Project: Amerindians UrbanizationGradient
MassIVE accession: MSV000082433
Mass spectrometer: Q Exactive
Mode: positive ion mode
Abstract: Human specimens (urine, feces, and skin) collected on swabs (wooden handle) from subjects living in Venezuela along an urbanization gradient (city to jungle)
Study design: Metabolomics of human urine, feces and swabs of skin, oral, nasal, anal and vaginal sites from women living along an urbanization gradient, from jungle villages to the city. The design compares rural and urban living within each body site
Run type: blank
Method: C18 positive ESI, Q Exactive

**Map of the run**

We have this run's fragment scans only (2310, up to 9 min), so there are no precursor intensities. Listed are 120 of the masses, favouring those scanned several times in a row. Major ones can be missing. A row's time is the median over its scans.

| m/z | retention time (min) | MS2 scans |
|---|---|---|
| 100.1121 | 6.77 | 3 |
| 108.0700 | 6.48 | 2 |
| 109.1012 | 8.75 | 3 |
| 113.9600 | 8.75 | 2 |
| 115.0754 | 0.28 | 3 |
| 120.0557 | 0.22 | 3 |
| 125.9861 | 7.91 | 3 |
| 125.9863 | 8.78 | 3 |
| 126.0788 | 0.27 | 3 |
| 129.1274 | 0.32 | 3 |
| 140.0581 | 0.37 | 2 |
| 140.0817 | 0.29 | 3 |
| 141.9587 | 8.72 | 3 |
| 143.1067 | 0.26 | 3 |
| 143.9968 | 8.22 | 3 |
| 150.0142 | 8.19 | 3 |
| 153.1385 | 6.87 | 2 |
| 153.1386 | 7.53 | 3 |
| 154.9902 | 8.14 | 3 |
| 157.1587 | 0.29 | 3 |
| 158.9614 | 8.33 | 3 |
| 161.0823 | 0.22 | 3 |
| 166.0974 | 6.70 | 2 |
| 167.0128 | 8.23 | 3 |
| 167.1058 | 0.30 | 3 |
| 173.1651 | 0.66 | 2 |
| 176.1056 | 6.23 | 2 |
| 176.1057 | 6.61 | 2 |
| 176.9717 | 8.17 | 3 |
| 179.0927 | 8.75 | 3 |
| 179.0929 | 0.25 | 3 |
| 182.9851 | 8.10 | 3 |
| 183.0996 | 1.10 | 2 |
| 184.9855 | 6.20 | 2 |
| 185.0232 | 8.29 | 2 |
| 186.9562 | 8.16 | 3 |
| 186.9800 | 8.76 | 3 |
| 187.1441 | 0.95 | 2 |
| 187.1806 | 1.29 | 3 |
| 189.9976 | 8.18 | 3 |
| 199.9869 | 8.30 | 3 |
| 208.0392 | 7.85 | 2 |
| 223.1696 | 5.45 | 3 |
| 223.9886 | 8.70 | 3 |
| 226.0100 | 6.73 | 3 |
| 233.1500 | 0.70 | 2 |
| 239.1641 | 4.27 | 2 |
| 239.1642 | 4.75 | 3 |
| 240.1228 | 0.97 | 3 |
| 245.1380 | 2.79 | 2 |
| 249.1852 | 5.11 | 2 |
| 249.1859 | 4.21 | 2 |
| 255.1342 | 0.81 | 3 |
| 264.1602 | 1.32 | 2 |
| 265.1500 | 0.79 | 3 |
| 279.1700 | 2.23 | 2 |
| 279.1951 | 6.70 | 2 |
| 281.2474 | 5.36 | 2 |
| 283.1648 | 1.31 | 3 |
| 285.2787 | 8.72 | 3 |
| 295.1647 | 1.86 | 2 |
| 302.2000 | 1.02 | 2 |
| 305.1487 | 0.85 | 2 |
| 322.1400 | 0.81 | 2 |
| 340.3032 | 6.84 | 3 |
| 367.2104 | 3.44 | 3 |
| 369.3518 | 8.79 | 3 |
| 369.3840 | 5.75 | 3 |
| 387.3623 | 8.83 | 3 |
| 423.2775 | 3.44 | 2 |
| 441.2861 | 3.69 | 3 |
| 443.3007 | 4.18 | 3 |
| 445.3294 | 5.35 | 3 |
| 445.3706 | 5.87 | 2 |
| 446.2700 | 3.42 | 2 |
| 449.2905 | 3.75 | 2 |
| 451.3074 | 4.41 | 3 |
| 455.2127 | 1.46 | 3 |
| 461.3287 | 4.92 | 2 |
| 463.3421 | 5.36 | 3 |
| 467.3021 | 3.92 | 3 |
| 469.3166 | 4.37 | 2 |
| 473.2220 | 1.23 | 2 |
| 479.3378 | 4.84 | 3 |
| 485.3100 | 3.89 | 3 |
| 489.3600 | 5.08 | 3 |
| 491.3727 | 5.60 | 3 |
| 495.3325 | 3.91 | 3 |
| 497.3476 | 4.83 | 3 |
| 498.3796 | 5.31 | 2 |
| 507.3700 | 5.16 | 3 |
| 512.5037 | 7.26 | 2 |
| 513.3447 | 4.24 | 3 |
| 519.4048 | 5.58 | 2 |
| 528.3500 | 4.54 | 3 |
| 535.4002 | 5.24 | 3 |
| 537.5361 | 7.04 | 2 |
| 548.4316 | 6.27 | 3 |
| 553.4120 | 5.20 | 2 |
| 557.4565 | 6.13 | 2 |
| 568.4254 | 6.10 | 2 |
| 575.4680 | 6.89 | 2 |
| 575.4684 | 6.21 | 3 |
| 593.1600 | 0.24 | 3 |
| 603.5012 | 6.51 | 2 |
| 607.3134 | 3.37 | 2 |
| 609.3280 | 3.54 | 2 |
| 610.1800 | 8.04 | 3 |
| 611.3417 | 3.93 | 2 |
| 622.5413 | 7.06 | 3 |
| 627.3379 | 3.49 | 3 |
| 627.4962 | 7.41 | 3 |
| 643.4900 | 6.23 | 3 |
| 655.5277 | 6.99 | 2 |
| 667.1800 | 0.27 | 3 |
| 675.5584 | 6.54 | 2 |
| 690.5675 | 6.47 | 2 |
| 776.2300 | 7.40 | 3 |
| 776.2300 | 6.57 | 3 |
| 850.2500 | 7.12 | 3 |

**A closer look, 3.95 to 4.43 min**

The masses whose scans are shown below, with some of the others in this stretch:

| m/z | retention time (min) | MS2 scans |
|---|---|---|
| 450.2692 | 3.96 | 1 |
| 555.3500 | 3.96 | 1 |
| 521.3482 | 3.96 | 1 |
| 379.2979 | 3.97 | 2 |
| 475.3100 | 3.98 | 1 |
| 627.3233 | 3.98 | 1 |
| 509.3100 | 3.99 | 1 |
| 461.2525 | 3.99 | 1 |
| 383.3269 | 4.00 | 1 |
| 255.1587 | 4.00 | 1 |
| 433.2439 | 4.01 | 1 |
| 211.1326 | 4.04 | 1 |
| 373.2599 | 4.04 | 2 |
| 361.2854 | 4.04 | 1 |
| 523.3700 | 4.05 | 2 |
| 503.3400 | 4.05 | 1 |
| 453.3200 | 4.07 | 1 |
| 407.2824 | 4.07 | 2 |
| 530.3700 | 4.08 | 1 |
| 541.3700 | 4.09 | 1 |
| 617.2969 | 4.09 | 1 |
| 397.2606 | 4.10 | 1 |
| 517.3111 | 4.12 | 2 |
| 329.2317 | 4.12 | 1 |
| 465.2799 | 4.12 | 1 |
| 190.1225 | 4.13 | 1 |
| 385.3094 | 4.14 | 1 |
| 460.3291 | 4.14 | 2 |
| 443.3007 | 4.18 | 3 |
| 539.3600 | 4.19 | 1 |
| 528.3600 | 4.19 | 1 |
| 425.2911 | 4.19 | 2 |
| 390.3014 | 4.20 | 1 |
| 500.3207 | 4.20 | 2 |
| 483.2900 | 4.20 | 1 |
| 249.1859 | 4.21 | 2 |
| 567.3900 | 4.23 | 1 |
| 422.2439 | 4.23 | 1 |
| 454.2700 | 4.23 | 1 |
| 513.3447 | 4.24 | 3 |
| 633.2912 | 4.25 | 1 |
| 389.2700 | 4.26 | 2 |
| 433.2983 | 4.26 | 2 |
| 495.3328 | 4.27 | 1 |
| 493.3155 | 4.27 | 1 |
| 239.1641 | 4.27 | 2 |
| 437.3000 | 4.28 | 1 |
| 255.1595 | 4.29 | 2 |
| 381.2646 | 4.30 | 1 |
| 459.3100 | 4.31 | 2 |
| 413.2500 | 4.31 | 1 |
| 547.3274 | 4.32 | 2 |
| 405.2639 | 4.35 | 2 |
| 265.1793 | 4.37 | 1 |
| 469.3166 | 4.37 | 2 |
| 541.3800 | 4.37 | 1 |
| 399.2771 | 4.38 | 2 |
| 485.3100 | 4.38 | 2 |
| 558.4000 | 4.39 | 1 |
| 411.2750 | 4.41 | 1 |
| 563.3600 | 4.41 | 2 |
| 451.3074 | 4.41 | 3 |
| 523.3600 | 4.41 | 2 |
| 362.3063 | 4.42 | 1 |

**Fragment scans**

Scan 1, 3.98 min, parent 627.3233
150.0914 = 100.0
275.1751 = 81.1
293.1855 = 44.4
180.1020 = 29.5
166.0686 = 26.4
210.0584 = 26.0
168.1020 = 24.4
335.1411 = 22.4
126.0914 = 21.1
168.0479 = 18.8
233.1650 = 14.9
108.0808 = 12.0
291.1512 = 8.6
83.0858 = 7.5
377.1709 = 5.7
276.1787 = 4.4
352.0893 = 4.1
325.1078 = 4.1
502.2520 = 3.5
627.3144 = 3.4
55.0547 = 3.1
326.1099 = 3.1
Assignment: C33H47N4O6S+; most likely C33H46N4O6S as [M+H]+. No structure assigned.
Annotated peaks:
m/z 627.3144 C33H47N4O6S+ (precursor)
m/z 293.1855 C16H25N2O3+
m/z 275.1751 C16H23N2O2+
m/z 233.1650 C14H21N2O+
m/z 210.0584 C10H12NO2S+
m/z 180.1020 C10H14NO2+
m/z 168.1020 C9H14NO2+
m/z 168.0479 C8H10NOS+
m/z 166.0686 C9H12NS+
m/z 150.0914 C9H12NO+
m/z 126.0914 C7H12NO+
m/z 108.0808 C7H10N+
m/z 83.0858 C6H11+

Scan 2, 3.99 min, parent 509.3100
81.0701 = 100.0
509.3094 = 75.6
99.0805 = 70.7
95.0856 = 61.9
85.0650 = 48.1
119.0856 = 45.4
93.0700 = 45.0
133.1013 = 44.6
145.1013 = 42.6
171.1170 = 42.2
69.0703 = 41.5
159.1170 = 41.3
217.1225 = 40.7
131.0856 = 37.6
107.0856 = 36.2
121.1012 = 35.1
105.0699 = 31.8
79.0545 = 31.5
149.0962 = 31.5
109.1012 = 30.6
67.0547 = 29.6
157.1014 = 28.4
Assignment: Ion formula C28H45O8+; adduct and structure open.
Annotated peaks:
m/z 509.3094 C28H45O8+ (precursor)
m/z 217.1225 C14H17O2+
m/z 171.1170 C13H15+
m/z 159.1170 C12H15+
m/z 157.1014 C12H13+
m/z 149.0962 C10H13O+
m/z 145.1013 C11H13+
m/z 131.0856 C10H11+
m/z 119.0856 C9H11+
m/z 109.1012 C8H13+
m/z 107.0856 C8H11+
m/z 105.0699 C8H9+
m/z 99.0805 C6H11O+
m/z 95.0856 C7H11+
m/z 93.0700 C7H9+
m/z 85.0650 C5H9O+
m/z 81.0701 C6H9+
m/z 79.0545 C6H7+
m/z 69.0703 C5H9+
m/z 67.0547 C5H7+

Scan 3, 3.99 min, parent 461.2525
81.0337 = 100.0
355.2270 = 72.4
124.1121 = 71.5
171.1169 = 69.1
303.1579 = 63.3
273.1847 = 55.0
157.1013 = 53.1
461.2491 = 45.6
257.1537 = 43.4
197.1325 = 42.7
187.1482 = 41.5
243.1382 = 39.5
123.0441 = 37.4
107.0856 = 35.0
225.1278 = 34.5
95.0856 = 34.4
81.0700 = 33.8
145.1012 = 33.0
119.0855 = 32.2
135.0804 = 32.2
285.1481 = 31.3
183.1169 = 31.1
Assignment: C26H37O7+; most likely C26H36O7 as [M+H]+. No structure assigned.
Annotated peaks:
m/z 461.2491 C26H37O7+ (precursor)
m/z 355.2270 C23H31O3+
m/z 303.1579 C18H23O4+
m/z 285.1481 C18H21O3+
m/z 273.1847 C18H25O2+
m/z 257.1537 C17H21O2+
m/z 243.1382 C16H19O2+
m/z 225.1278 C16H17O+
m/z 197.1325 C15H17+
m/z 187.1482 C14H19+
m/z 183.1169 C14H15+
m/z 171.1169 C13H15+
m/z 157.1013 C12H13+
m/z 145.1012 C11H13+
m/z 135.0804 C9H11O+
m/z 123.0441 C7H7O2+
m/z 119.0855 C9H11+
m/z 107.0856 C8H11+
m/z 95.0856 C7H11+
m/z 81.0700 C6H9+
m/z 81.0337 C5H5O+

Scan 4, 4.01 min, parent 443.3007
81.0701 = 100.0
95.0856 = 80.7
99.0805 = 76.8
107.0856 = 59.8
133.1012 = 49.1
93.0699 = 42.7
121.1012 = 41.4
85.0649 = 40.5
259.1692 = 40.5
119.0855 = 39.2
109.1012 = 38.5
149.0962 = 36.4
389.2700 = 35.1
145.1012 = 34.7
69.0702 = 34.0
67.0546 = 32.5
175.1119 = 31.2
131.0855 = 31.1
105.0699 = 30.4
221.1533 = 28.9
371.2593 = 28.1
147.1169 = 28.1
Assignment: Tentative composition C24H43O7+. This ion alone may not settle the call.
Annotated peaks:
m/z 389.2700 C24H37O4+ loss of 3 H2O
m/z 371.2593 C24H35O3+
m/z 221.1533 C14H21O2+
m/z 175.1119 C12H15O+
m/z 149.0962 C10H13O+
m/z 147.1169 C11H15+
m/z 145.1012 C11H13+
m/z 131.0855 C10H11+
m/z 119.0855 C9H11+
m/z 109.1012 C8H13+
m/z 107.0856 C8H11+
m/z 105.0699 C8H9+
m/z 99.0805 C6H11O+
m/z 95.0856 C7H11+
m/z 93.0699 C7H9+
m/z 85.0649 C5H9O+
m/z 81.0701 C6H9+
m/z 69.0702 C5H9+
m/z 67.0546 C5H7+

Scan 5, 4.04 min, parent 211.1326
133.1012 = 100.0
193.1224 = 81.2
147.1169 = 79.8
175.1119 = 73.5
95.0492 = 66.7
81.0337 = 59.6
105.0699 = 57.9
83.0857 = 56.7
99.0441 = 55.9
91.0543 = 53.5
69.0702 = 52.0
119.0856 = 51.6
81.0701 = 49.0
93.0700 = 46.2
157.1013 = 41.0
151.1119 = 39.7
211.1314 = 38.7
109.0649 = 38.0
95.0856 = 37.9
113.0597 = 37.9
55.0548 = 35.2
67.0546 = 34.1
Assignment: Formula C12H18O3, ion [M+H]+. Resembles Jasmonic acid (CCC=CCC1C(=O)CCC1CC(=O)O) but not peak for peak; possibly an isomer. Belongs to Lipids and lipid-like molecules > Fatty Acyls.
Annotated peaks:
m/z 211.1314 C12H19O3+ (precursor)
m/z 193.1224 C12H17O2+ loss of H2O
m/z 175.1119 C12H15O+ loss of 2 H2O
m/z 151.1119 C10H15O+ loss of C2H4O2
m/z 147.1169 C11H15+ loss of CH2O2 + H2O
m/z 119.0856 C9H11+ loss of C3H8O3
m/z 113.0597 C6H9O2+ loss of C6H10O
m/z 109.0649 C7H9O+
m/z 105.0699 C8H9+
m/z 99.0441 C5H7O2+
m/z 95.0856 C7H11+
m/z 95.0492 C6H7O+
m/z 93.0700 C7H9+
m/z 91.0543 C7H7+
m/z 83.0857 C6H11+
m/z 81.0701 C6H9+
m/z 69.0702 C5H9+
m/z 67.0546 C5H7+
m/z 55.0548 C4H7+

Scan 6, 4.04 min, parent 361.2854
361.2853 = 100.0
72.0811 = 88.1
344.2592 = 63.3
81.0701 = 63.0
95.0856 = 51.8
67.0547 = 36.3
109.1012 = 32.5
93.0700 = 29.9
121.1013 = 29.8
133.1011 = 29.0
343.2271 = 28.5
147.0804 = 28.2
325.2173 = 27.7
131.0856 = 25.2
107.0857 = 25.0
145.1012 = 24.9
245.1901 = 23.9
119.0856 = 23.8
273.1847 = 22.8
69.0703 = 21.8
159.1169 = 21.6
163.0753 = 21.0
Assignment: Tentative composition C22H37N2O2+. This ion alone may not settle the call.
Annotated peaks:
m/z 361.2853 C22H37N2O2+ (precursor)
m/z 344.2592 C22H34NO2+ loss of NH3
m/z 273.1847 C18H25O2+ loss of C4H12N2
m/z 245.1901 C17H25O+
m/z 163.0753 C10H11O2+
m/z 159.1169 C12H15+
m/z 147.0804 C10H11O+
m/z 145.1012 C11H13+
m/z 131.0856 C10H11+
m/z 119.0856 C9H11+
m/z 109.1012 C8H13+
m/z 107.0857 C8H11+
m/z 95.0856 C7H11+
m/z 93.0700 C7H9+
m/z 81.0701 C6H9+
m/z 72.0811 C4H10N+
m/z 69.0703 C5H9+
m/z 67.0547 C5H7+

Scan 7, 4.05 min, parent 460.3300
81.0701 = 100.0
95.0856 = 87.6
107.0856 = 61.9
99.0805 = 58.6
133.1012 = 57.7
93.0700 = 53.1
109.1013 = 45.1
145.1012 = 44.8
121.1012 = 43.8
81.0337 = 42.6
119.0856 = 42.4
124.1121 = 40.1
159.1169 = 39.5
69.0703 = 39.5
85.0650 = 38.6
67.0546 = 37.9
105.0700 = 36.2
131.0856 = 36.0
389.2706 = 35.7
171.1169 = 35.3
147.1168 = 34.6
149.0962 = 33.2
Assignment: Ion formula C24H46NO7+; adduct and structure open.
Annotated peaks:
m/z 389.2706 C24H37O4+
m/z 171.1169 C13H15+
m/z 159.1169 C12H15+
m/z 149.0962 C10H13O+
m/z 147.1168 C11H15+
m/z 145.1012 C11H13+
m/z 131.0856 C10H11+
m/z 119.0856 C9H11+
m/z 109.1013 C8H13+
m/z 107.0856 C8H11+
m/z 105.0700 C8H9+
m/z 99.0805 C6H11O+
m/z 95.0856 C7H11+
m/z 93.0700 C7H9+
m/z 85.0650 C5H9O+
m/z 81.0701 C6H9+
m/z 81.0337 C5H5O+
m/z 69.0703 C5H9+
m/z 67.0546 C5H7+

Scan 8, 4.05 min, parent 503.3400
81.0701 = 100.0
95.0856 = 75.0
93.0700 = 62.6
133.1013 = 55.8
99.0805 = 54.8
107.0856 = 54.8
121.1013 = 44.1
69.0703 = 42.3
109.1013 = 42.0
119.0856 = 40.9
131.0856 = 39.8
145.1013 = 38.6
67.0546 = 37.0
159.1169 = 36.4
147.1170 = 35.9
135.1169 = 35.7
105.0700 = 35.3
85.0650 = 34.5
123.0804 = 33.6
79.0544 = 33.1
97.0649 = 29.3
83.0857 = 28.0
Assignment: Ion formula C30H47O6+; adduct and structure open.
Annotated peaks:
m/z 159.1169 C12H15+
m/z 147.1170 C11H15+
m/z 145.1013 C11H13+
m/z 135.1169 C10H15+
m/z 131.0856 C10H11+
m/z 123.0804 C8H11O+
m/z 119.0856 C9H11+
m/z 109.1013 C8H13+
m/z 107.0856 C8H11+
m/z 105.0700 C8H9+
m/z 99.0805 C6H11O+
m/z 97.0649 C6H9O+
m/z 95.0856 C7H11+
m/z 93.0700 C7H9+
m/z 85.0650 C5H9O+
m/z 83.0857 C6H11+
m/z 81.0701 C6H9+
m/z 79.0544 C6H7+
m/z 69.0703 C5H9+
m/z 67.0546 C5H7+

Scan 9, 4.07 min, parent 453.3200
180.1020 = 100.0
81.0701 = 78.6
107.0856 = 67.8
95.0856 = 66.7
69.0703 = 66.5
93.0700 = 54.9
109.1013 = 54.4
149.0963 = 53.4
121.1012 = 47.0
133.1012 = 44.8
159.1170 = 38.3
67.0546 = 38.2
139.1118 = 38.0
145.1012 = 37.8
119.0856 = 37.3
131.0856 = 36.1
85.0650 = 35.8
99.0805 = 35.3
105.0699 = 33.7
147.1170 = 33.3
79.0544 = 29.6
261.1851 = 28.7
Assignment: Small ions: 159.1170 C12H15+, 147.1170 C11H15+, 145.1012 C11H13+, 131.0856 C10H11+, 119.0856 C9H11+, 109.1013 C8H13+, 107.0856 C8H11+, 105.0699 C8H9+, 95.0856 C7H11+, 93.0700 C7H9+, 81.0701 C6H9+, 79.0544 C6H7+, 69.0703 C5H9+, 67.0546 C5H7+.

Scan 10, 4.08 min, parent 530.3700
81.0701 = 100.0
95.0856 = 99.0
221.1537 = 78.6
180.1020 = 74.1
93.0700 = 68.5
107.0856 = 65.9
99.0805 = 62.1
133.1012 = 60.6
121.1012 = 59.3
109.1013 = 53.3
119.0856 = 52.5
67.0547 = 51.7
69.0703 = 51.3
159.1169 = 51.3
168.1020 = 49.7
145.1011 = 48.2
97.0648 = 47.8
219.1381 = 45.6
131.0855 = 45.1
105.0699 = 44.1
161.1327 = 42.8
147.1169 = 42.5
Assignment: Tentative composition C28H52NO8+.
Annotated peaks:
m/z 221.1537 C14H21O2+
m/z 219.1381 C14H19O2+
m/z 180.1020 C10H14NO2+
m/z 168.1020 C9H14NO2+
m/z 161.1327 C12H17+
m/z 159.1169 C12H15+
m/z 147.1169 C11H15+
m/z 145.1011 C11H13+
m/z 131.0855 C10H11+
m/z 119.0856 C9H11+
m/z 109.1013 C8H13+
m/z 107.0856 C8H11+
m/z 105.0699 C8H9+
m/z 99.0805 C6H11O+
m/z 97.0648 C6H9O+
m/z 95.0856 C7H11+
m/z 93.0700 C7H9+
m/z 81.0701 C6H9+
m/z 69.0703 C5H9+
m/z 67.0547 C5H7+

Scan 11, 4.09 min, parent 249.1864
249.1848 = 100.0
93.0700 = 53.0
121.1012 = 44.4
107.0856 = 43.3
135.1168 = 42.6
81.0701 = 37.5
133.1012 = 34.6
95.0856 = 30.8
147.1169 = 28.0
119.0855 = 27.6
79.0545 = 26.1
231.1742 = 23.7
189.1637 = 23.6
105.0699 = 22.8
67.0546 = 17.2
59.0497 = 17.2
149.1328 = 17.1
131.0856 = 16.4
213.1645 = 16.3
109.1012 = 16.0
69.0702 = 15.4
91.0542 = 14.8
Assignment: Ion formula C16H25O2+; adduct and structure open.
Annotated peaks:
m/z 249.1848 C16H25O2+ (precursor)
m/z 231.1742 C16H23O+ loss of H2O
m/z 213.1645 C16H21+ loss of 2 H2O
m/z 189.1637 C14H21+ loss of C2H4O2
m/z 149.1328 C11H17+
m/z 147.1169 C11H15+
m/z 135.1168 C10H15+
m/z 131.0856 C10H11+
m/z 119.0855 C9H11+
m/z 109.1012 C8H13+
m/z 107.0856 C8H11+
m/z 105.0699 C8H9+
m/z 95.0856 C7H11+
m/z 93.0700 C7H9+
m/z 91.0542 C7H7+
m/z 81.0701 C6H9+
m/z 79.0545 C6H7+
m/z 69.0702 C5H9+
m/z 67.0546 C5H7+
m/z 59.0497 C3H7O+

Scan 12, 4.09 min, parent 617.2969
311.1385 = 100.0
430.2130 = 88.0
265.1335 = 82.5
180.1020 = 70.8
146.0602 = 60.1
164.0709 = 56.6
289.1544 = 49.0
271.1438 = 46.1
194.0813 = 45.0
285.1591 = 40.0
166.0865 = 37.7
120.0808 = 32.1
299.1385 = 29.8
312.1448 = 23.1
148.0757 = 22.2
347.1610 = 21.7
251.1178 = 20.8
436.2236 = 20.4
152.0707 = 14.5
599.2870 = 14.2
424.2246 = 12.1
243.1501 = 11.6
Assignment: C34H41N4O7+; most likely C34H40N4O7 as [M+H]+. No structure assigned.
Annotated peaks:
m/z 599.2870 C34H39N4O6+ loss of H2O
m/z 436.2236 C25H30N3O4+
m/z 430.2130 C26H28N3O3+
m/z 424.2246 C24H30N3O4+
m/z 347.1610 C18H23N2O5+
m/z 311.1385 C18H19N2O3+
m/z 299.1385 C17H19N2O3+
m/z 289.1544 C16H21N2O3+
m/z 285.1591 C17H21N2O2+
m/z 271.1438 C16H19N2O2+
m/z 265.1335 C17H17N2O+
m/z 251.1178 C16H15N2O+
m/z 243.1501 C15H19N2O+
m/z 194.0813 C10H12NO3+
m/z 180.1020 C10H14NO2+
m/z 166.0865 C9H12NO2+
m/z 164.0709 C9H10NO2+
m/z 152.0707 C8H10NO2+
m/z 148.0757 C9H10NO+
m/z 146.0602 C9H8NO+
m/z 120.0808 C8H10N+
Candidates for C34H40N4O7 [M+H]+, with the chance of each:
C=CC1=C(C)C(Cc2[nH]c(C3c4[nH]c(Cc5[nH]c(C=O)c(C)c5CC)c(C)c4C(O)C3C(=O)O)c(CCC(=O)O)c2C)NC1=O (in silico), p=0.11
other, p=0.89

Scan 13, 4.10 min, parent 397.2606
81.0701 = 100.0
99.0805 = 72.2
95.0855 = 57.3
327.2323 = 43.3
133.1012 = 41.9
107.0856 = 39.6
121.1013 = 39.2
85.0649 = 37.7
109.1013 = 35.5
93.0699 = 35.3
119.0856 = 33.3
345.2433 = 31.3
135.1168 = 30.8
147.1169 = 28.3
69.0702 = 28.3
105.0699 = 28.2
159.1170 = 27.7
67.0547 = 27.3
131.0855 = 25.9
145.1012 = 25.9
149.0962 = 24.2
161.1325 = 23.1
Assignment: Ion formula C22H37O6+; adduct and structure open.
Annotated peaks:
m/z 161.1325 C12H17+
m/z 159.1170 C12H15+
m/z 149.0962 C10H13O+
m/z 147.1169 C11H15+
m/z 145.1012 C11H13+
m/z 135.1168 C10H15+
m/z 131.0855 C10H11+
m/z 119.0856 C9H11+
m/z 109.1013 C8H13+
m/z 107.0856 C8H11+
m/z 105.0699 C8H9+
m/z 99.0805 C6H11O+
m/z 95.0855 C7H11+
m/z 93.0699 C7H9+
m/z 85.0649 C5H9O+
m/z 81.0701 C6H9+
m/z 69.0702 C5H9+
m/z 67.0547 C5H7+

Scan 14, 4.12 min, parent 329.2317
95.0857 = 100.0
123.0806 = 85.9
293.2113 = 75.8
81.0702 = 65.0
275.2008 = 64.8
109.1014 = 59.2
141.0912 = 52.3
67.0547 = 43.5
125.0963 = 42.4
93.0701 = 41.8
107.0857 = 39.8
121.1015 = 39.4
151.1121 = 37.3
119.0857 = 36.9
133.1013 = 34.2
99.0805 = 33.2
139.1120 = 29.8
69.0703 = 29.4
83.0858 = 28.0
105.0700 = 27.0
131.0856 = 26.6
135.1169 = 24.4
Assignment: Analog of FA 18:1;O2; mass difference +13.9793, +O -H2. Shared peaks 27, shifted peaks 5. Likely C18H32O5, observed as [M+H]+. The scaffold is a hypothesis.
Annotated peaks:
m/z 293.2113 C18H29O3+ loss of 2 H2O
m/z 275.2008 C18H27O2+ loss of 3 H2O
m/z 151.1121 C10H15O+
m/z 139.1120 C9H15O+
m/z 135.1169 C10H15+
m/z 131.0856 C10H11+
m/z 125.0963 C8H13O+
m/z 123.0806 C8H11O+
m/z 119.0857 C9H11+
m/z 109.1014 C8H13+
m/z 107.0857 C8H11+
m/z 105.0700 C8H9+
m/z 95.0857 C7H11+
m/z 93.0701 C7H9+
m/z 83.0858 C6H11+
m/z 81.0702 C6H9+
m/z 69.0703 C5H9+
m/z 67.0547 C5H7+

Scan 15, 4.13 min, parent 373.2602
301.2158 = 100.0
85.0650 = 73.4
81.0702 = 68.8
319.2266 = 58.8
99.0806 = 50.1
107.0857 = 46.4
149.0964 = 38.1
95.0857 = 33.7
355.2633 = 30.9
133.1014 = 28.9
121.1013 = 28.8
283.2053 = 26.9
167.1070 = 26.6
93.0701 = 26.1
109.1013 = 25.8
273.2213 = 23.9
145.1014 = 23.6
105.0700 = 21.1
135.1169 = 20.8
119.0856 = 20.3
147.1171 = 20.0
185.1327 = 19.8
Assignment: Ion formula C20H37O6+; adduct and structure open.
Annotated peaks:
m/z 319.2266 C20H31O3+ loss of 3 H2O
m/z 301.2158 C20H29O2+
m/z 283.2053 C20H27O+
m/z 273.2213 C19H29O+
m/z 185.1327 C14H17+
m/z 167.1070 C10H15O2+
m/z 149.0964 C10H13O+
m/z 147.1171 C11H15+
m/z 145.1014 C11H13+
m/z 135.1169 C10H15+
m/z 119.0856 C9H11+
m/z 109.1013 C8H13+
m/z 107.0857 C8H11+
m/z 105.0700 C8H9+
m/z 99.0806 C6H11O+
m/z 95.0857 C7H11+
m/z 93.0701 C7H9+
m/z 85.0650 C5H9O+
m/z 81.0702 C6H9+

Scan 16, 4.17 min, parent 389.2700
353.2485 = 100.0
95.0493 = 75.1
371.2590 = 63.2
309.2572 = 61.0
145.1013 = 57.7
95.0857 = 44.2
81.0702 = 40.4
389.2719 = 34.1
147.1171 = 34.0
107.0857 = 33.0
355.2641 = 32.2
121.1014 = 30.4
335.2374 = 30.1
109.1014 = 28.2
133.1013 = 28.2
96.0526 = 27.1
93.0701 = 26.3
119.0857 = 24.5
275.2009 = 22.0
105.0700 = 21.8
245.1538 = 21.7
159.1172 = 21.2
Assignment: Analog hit: cholic acid | CC(CCC(=O)O)C1CCC2C3C(O)CC4CC(O)CCC4(C)C3CC(O)C12C | [M+H-H2O]+ | delta -2.0157 | -H2. 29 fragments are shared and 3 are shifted. That gives C24H37O4+. The scaffold is a hypothesis.
Annotated peaks:
m/z 389.2719 C24H37O4+ (precursor)
m/z 371.2590 C24H35O3+ loss of H2O
m/z 353.2485 C24H33O2+ loss of 2 H2O
m/z 335.2374 C24H31O+ loss of 3 H2O
m/z 309.2572 C23H33+ loss of CH4O4
m/z 245.1538 C16H21O2+
m/z 159.1172 C12H15+
m/z 147.1171 C11H15+
m/z 145.1013 C11H13+
m/z 119.0857 C9H11+
m/z 109.1014 C8H13+
m/z 107.0857 C8H11+
m/z 105.0700 C8H9+
m/z 95.0857 C7H11+
m/z 93.0701 C7H9+
m/z 81.0702 C6H9+

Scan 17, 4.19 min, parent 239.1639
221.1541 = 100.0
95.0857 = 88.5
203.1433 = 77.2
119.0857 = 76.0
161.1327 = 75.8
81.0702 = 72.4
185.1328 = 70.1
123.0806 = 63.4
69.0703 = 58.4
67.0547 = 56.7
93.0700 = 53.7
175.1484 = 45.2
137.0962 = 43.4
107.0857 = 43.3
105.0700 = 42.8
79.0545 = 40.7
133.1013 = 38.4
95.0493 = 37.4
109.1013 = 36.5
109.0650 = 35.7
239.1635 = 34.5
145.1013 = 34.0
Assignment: Ion formula C14H23O3+; adduct and structure open.
Annotated peaks:
m/z 239.1635 C14H23O3+ (precursor)
m/z 221.1541 C14H21O2+ loss of H2O
m/z 203.1433 C14H19O+ loss of 2 H2O
m/z 185.1328 C14H17+ loss of 3 H2O
m/z 175.1484 C13H19+ loss of CH2O2 + H2O
m/z 161.1327 C12H17+ loss of C2H6O3
m/z 145.1013 C11H13+
m/z 137.0962 C9H13O+
m/z 123.0806 C8H11O+
m/z 119.0857 C9H11+
m/z 109.1013 C8H13+
m/z 109.0650 C7H9O+
m/z 107.0857 C8H11+
m/z 105.0700 C8H9+
m/z 95.0857 C7H11+
m/z 95.0493 C6H7O+
m/z 93.0700 C7H9+
m/z 81.0702 C6H9+
m/z 79.0545 C6H7+
m/z 69.0703 C5H9+
m/z 67.0547 C5H7+

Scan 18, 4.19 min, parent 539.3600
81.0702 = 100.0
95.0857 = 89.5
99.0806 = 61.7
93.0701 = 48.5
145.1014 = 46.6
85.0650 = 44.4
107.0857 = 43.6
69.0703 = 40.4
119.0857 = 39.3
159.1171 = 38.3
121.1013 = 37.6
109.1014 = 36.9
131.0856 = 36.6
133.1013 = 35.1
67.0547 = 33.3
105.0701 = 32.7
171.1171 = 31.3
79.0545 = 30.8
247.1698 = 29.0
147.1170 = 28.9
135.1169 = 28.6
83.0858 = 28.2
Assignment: Level 3: related to the [M+H]+ ion of Gymnemagenin, CC1(C)CC2C3=CCC4C5(C)CCC(O)C(C)(CO)C5CCC4(C)C3(C)CC(O)C2(CO)C(O)C1O, with +O2 (+31.9898 Da). 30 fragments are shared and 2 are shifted. That gives C30H50O8 ([M+H]+). The scaffold is a hypothesis.
Annotated peaks:
m/z 171.1171 C13H15+
m/z 159.1171 C12H15+
m/z 147.1170 C11H15+
m/z 145.1014 C11H13+
m/z 135.1169 C10H15+
m/z 131.0856 C10H11+
m/z 119.0857 C9H11+
m/z 109.1014 C8H13+
m/z 107.0857 C8H11+
m/z 105.0701 C8H9+
m/z 95.0857 C7H11+
m/z 93.0701 C7H9+
m/z 81.0702 C6H9+
m/z 79.0545 C6H7+
m/z 69.0703 C5H9+
m/z 67.0547 C5H7+

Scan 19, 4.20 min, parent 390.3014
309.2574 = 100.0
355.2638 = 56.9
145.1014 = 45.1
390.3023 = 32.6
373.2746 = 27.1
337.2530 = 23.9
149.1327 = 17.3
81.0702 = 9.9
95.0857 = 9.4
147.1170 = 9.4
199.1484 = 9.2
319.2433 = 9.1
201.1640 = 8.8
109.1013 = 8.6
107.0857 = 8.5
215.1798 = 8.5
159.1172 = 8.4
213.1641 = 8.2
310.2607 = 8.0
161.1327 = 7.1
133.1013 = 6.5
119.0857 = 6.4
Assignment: Ion formula C24H40NO3+; adduct and structure open. Likely class: Steroids and steroid derivatives.
Annotated peaks:
m/z 390.3023 C24H40NO3+ (precursor)
m/z 373.2746 C24H37O3+ loss of NH3
m/z 355.2638 C24H35O2+ loss of H2O + NH3
m/z 337.2530 C24H33O+ loss of 2 H2O + NH3
m/z 319.2433 C24H31+
m/z 309.2574 C23H33+
m/z 215.1798 C16H23+
m/z 213.1641 C16H21+
m/z 201.1640 C15H21+
m/z 199.1484 C15H19+
m/z 161.1327 C12H17+
m/z 159.1172 C12H15+
m/z 149.1327 C11H17+
m/z 147.1170 C11H15+
m/z 145.1014 C11H13+
m/z 119.0857 C9H11+
m/z 109.1013 C8H13+
m/z 107.0857 C8H11+
m/z 95.0857 C7H11+
m/z 81.0702 C6H9+
Candidates, with the chance of each:
CC(CCC(=O)O)C1CCC2C3=CCC4CCCCC4(C)C3CC(=O)C21C as [M+NH4]+ (in silico), p=0.07
CC(CCC(=O)O)C1CCC2C3CCC4CC(N)CCC4(C)C3CC(=O)C12C as [M+H]+ (in silico), p=0.03
other, p=0.90

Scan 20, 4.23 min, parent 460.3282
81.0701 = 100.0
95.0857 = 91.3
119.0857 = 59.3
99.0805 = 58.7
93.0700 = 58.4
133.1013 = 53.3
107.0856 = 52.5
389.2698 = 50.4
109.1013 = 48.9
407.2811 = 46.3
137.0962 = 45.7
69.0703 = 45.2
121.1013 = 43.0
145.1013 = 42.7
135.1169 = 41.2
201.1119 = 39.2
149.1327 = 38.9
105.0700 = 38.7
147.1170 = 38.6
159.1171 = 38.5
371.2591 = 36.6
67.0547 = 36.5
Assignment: C24H46NO7+; most likely C24H42O7 as [M+NH4]+. No structure assigned.
Annotated peaks:
m/z 407.2811 C24H39O5+ loss of 2 H2O + NH3
m/z 389.2698 C24H37O4+
m/z 371.2591 C24H35O3+
m/z 201.1119 C10H17O4+
m/z 159.1171 C12H15+
m/z 149.1327 C11H17+
m/z 147.1170 C11H15+
m/z 145.1013 C11H13+
m/z 137.0962 C9H13O+
m/z 135.1169 C10H15+
m/z 119.0857 C9H11+
m/z 109.1013 C8H13+
m/z 107.0856 C8H11+
m/z 105.0700 C8H9+
m/z 99.0805 C6H11O+
m/z 95.0857 C7H11+
m/z 93.0700 C7H9+
m/z 81.0701 C6H9+
m/z 69.0703 C5H9+
m/z 67.0547 C5H7+

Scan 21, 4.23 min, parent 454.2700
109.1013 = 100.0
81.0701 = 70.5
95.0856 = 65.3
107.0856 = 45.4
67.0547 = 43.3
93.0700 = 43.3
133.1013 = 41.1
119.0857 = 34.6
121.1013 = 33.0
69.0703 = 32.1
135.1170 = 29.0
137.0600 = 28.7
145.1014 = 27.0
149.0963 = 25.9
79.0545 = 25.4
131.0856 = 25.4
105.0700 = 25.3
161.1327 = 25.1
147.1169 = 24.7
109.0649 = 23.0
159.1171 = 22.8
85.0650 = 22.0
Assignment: Small ions: 161.1327 C12H17+, 159.1171 C12H15+, 147.1169 C11H15+, 145.1014 C11H13+, 135.1170 C10H15+, 131.0856 C10H11+, 119.0857 C9H11+, 109.1013 C8H13+, 107.0856 C8H11+, 105.0700 C8H9+, 95.0856 C7H11+, 93.0700 C7H9+, 81.0701 C6H9+, 79.0545 C6H7+, 69.0703 C5H9+, 67.0547 C5H7+. Tentative formulas, best first: C26H36N3O4+ 0.24.

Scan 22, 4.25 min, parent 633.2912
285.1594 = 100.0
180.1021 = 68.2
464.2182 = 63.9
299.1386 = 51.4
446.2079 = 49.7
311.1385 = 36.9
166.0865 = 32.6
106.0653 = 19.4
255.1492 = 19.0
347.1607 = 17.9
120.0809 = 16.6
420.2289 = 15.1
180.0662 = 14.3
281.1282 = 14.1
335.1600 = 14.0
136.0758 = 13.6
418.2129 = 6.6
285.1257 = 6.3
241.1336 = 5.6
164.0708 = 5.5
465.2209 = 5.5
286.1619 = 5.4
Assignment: Ion formula C34H41N4O8+; adduct and structure open. Likely class: Tetrapyrroles and derivatives.
Annotated peaks:
m/z 464.2182 C26H30N3O5+
m/z 446.2079 C26H28N3O4+
m/z 420.2289 C25H30N3O3+
m/z 418.2129 C25H28N3O3+
m/z 347.1607 C18H23N2O5+
m/z 335.1600 C17H23N2O5+
m/z 311.1385 C18H19N2O3+
m/z 299.1386 C17H19N2O3+
m/z 285.1594 C17H21N2O2+
m/z 281.1282 C17H17N2O2+
m/z 255.1492 C16H19N2O+
m/z 241.1336 C15H17N2O+
m/z 180.1021 C10H14NO2+
m/z 180.0662 C9H10NO3+
m/z 166.0865 C9H12NO2+
m/z 164.0708 C9H10NO2+
m/z 136.0758 C8H10NO+
m/z 120.0809 C8H10N+
m/z 106.0653 C7H8N+

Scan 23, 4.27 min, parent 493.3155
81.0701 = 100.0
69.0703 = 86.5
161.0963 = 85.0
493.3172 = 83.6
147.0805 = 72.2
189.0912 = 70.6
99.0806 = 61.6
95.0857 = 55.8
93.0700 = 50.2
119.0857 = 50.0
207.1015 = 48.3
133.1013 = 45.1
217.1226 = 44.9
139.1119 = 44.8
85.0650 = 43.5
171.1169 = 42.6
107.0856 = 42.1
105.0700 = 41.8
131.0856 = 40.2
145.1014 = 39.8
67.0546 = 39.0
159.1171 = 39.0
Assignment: C28H45O7+; most likely C28H44O7 as [M+H]+. No structure assigned.
Annotated peaks:
m/z 493.3172 C28H45O7+ (precursor)
m/z 217.1226 C14H17O2+
m/z 207.1015 C12H15O3+
m/z 189.0912 C12H13O2+
m/z 171.1169 C13H15+
m/z 161.0963 C11H13O+
m/z 159.1171 C12H15+
m/z 147.0805 C10H11O+
m/z 145.1014 C11H13+
m/z 139.1119 C9H15O+
m/z 131.0856 C10H11+
m/z 119.0857 C9H11+
m/z 107.0856 C8H11+
m/z 105.0700 C8H9+
m/z 99.0806 C6H11O+
m/z 95.0857 C7H11+
m/z 93.0700 C7H9+
m/z 85.0650 C5H9O+
m/z 81.0701 C6H9+
m/z 69.0703 C5H9+
m/z 67.0546 C5H7+

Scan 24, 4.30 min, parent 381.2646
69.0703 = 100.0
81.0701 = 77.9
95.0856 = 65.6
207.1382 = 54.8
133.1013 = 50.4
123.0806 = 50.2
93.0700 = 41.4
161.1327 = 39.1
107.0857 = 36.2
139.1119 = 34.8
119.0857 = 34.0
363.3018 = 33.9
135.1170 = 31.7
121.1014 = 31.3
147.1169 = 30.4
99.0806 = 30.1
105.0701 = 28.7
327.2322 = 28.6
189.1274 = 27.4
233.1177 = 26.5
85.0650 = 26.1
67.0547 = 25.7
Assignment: Ion formula C22H37O5+; adduct and structure open.
Annotated peaks:
m/z 327.2322 C22H31O2+ loss of 3 H2O
m/z 207.1382 C13H19O2+
m/z 189.1274 C13H17O+
m/z 161.1327 C12H17+
m/z 147.1169 C11H15+
m/z 139.1119 C9H15O+
m/z 135.1170 C10H15+
m/z 123.0806 C8H11O+
m/z 119.0857 C9H11+
m/z 107.0857 C8H11+
m/z 105.0701 C8H9+
m/z 99.0806 C6H11O+
m/z 95.0856 C7H11+
m/z 93.0700 C7H9+
m/z 85.0650 C5H9O+
m/z 81.0701 C6H9+
m/z 69.0703 C5H9+
m/z 67.0547 C5H7+

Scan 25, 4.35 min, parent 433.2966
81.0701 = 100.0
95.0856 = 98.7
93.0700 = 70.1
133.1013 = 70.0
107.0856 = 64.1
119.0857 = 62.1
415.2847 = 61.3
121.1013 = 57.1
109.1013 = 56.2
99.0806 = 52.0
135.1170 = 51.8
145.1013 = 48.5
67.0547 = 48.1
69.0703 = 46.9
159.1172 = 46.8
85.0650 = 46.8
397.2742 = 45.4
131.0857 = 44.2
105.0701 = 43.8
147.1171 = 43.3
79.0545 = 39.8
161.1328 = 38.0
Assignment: Ion formula C26H41O5+; adduct and structure open.
Annotated peaks:
m/z 415.2847 C26H39O4+ loss of H2O
m/z 397.2742 C26H37O3+ loss of 2 H2O
m/z 161.1328 C12H17+
m/z 159.1172 C12H15+
m/z 147.1171 C11H15+
m/z 145.1013 C11H13+
m/z 135.1170 C10H15+
m/z 131.0857 C10H11+
m/z 119.0857 C9H11+
m/z 109.1013 C8H13+
m/z 107.0856 C8H11+
m/z 105.0701 C8H9+
m/z 99.0806 C6H11O+
m/z 95.0856 C7H11+
m/z 93.0700 C7H9+
m/z 85.0650 C5H9O+
m/z 81.0701 C6H9+
m/z 79.0545 C6H7+
m/z 69.0703 C5H9+
m/z 67.0547 C5H7+

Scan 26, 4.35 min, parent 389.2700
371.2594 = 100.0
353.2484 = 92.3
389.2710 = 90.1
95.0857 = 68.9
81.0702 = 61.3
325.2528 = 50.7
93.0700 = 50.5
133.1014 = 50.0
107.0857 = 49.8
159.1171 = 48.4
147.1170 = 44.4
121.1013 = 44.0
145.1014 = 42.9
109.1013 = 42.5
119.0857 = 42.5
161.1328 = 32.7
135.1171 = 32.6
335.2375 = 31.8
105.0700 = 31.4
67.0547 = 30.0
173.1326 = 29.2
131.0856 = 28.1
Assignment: Ion formula C24H37O4+; adduct and structure open. Likely class: Steroids and steroid derivatives. This scan alone may not settle the call.
Annotated peaks:
m/z 389.2710 C24H37O4+ (precursor)
m/z 371.2594 C24H35O3+ loss of H2O
m/z 353.2484 C24H33O2+ loss of 2 H2O
m/z 335.2375 C24H31O+ loss of 3 H2O
m/z 325.2528 C23H33O+ loss of CH2O2 + H2O
m/z 173.1326 C13H17+
m/z 161.1328 C12H17+
m/z 159.1171 C12H15+
m/z 147.1170 C11H15+
m/z 145.1014 C11H13+
m/z 135.1171 C10H15+
m/z 131.0856 C10H11+
m/z 119.0857 C9H11+
m/z 109.1013 C8H13+
m/z 107.0857 C8H11+
m/z 105.0700 C8H9+
m/z 95.0857 C7H11+
m/z 93.0700 C7H9+
m/z 81.0702 C6H9+
m/z 67.0547 C5H7+

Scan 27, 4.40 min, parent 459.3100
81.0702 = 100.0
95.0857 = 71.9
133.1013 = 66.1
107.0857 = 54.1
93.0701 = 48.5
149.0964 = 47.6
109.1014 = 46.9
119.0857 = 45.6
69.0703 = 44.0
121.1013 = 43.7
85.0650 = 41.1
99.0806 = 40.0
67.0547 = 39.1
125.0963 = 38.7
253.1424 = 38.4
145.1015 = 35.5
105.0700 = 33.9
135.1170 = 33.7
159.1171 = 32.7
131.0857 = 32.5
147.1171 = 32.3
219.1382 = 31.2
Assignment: Ion formula C28H43O5+; adduct and structure open.
Annotated peaks:
m/z 253.1424 C14H21O4+
m/z 219.1382 C14H19O2+
m/z 159.1171 C12H15+
m/z 149.0964 C10H13O+
m/z 147.1171 C11H15+
m/z 145.1015 C11H13+
m/z 135.1170 C10H15+
m/z 131.0857 C10H11+
m/z 125.0963 C8H13O+
m/z 119.0857 C9H11+
m/z 109.1014 C8H13+
m/z 107.0857 C8H11+
m/z 105.0700 C8H9+
m/z 99.0806 C6H11O+
m/z 95.0857 C7H11+
m/z 93.0701 C7H9+
m/z 85.0650 C5H9O+
m/z 81.0702 C6H9+
m/z 69.0703 C5H9+
m/z 67.0547 C5H7+

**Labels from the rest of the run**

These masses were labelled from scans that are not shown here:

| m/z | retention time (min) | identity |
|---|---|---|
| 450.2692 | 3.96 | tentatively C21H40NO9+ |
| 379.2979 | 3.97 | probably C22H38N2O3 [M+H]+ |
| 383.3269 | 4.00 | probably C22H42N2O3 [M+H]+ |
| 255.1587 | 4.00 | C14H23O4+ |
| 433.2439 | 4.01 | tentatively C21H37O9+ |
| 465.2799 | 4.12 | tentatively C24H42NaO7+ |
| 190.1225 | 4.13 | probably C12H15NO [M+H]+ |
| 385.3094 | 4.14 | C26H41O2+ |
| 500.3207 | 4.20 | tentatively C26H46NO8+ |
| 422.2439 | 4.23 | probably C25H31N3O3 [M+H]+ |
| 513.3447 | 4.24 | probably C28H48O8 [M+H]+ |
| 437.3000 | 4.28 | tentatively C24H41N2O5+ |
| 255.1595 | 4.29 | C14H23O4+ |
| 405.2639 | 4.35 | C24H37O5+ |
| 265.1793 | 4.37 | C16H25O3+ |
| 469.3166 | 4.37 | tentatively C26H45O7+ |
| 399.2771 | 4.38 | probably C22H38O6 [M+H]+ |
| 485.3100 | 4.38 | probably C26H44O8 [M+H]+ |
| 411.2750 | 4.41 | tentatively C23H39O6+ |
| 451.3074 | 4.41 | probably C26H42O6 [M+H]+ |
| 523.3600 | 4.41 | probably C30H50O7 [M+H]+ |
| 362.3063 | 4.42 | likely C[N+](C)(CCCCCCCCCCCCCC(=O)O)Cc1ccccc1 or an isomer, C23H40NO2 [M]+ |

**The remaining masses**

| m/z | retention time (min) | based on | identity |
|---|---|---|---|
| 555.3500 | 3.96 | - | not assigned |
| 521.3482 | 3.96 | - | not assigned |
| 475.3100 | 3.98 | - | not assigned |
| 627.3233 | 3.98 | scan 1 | probably C33H46N4O6S [M+H]+ |
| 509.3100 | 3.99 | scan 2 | C28H45O8+ |
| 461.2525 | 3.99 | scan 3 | probably C26H36O7 [M+H]+ |
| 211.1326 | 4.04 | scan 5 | tentatively Jasmonic acid or an isomer, C12H18O3 [M+H]+ |
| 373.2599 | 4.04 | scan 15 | C20H37O6+ |
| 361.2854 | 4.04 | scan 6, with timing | probably [M+H-H2O]+ of the molecule that gives 379.2979 (C22H38N2O3) |
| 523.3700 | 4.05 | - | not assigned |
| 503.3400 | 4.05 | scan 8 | C30H47O6+ |
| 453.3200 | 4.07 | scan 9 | not assigned |
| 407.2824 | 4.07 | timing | probably [M+H-2H2O]+ of the molecule that gives 460.3291 (C24H42O7) |
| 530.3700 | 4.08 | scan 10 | tentatively C28H52NO8+ |
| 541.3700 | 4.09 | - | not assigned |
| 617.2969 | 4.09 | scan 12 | probably C34H40N4O7 [M+H]+ |
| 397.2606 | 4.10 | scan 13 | C22H37O6+ |
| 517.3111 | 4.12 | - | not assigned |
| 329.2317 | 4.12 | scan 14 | probably C18H32O5 [M+H]+ |
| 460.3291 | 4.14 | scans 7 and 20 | probably C24H42O7 [M+NH4]+ |
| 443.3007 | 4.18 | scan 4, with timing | probably [M+H]+ of the molecule that gives 460.3291 (C24H42O7) |
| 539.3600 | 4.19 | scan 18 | probably C30H50O8 [M+H]+ |
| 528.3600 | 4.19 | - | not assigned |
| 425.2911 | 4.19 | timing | probably [M+H-H2O]+ of the molecule that gives 460.3291 (C24H42O7) |
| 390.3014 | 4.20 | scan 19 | C24H40NO3+ |
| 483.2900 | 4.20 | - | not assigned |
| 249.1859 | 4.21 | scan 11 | C16H25O2+ |
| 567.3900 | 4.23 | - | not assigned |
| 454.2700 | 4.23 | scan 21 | not assigned |
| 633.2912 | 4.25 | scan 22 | C34H41N4O8+ |
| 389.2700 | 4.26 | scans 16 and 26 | C24H37O4+ |
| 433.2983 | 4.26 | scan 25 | C26H41O5+ |
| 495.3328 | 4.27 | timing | probably [M+H-H2O]+ of the molecule that gives 513.3447 (C28H48O8) |
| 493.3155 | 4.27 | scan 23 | probably C28H44O7 [M+H]+ |
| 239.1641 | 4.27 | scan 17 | C14H23O3+ |
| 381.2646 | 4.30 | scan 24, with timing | probably [M+H-H2O]+ of the molecule that gives 399.2771 (C22H38O6) |
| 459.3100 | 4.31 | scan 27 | C28H43O5+ |
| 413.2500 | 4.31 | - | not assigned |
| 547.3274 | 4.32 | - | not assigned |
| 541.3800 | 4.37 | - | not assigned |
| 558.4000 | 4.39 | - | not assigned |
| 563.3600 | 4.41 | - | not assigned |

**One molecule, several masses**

- At 3.97 min, 2 masses probably come from one molecule, C22H38N2O3: 379.2979 [M+H]+ and 361.2854 [M+H-H2O]+.
- At 4.14 min, 4 masses probably come from one molecule, C24H42O7: 460.3291 [M+NH4]+, 443.3007 [M+H]+, 425.2911 [M+H-H2O]+ and 407.2824 [M+H-2H2O]+.
- At 4.24 min, 2 masses probably come from one molecule, C28H48O8: 513.3447 [M+H]+ and 495.3328 [M+H-H2O]+.
- At 4.38 min, 2 masses probably come from one molecule, C22H38O6: 399.2771 [M+H]+ and 381.2646 [M+H-H2O]+.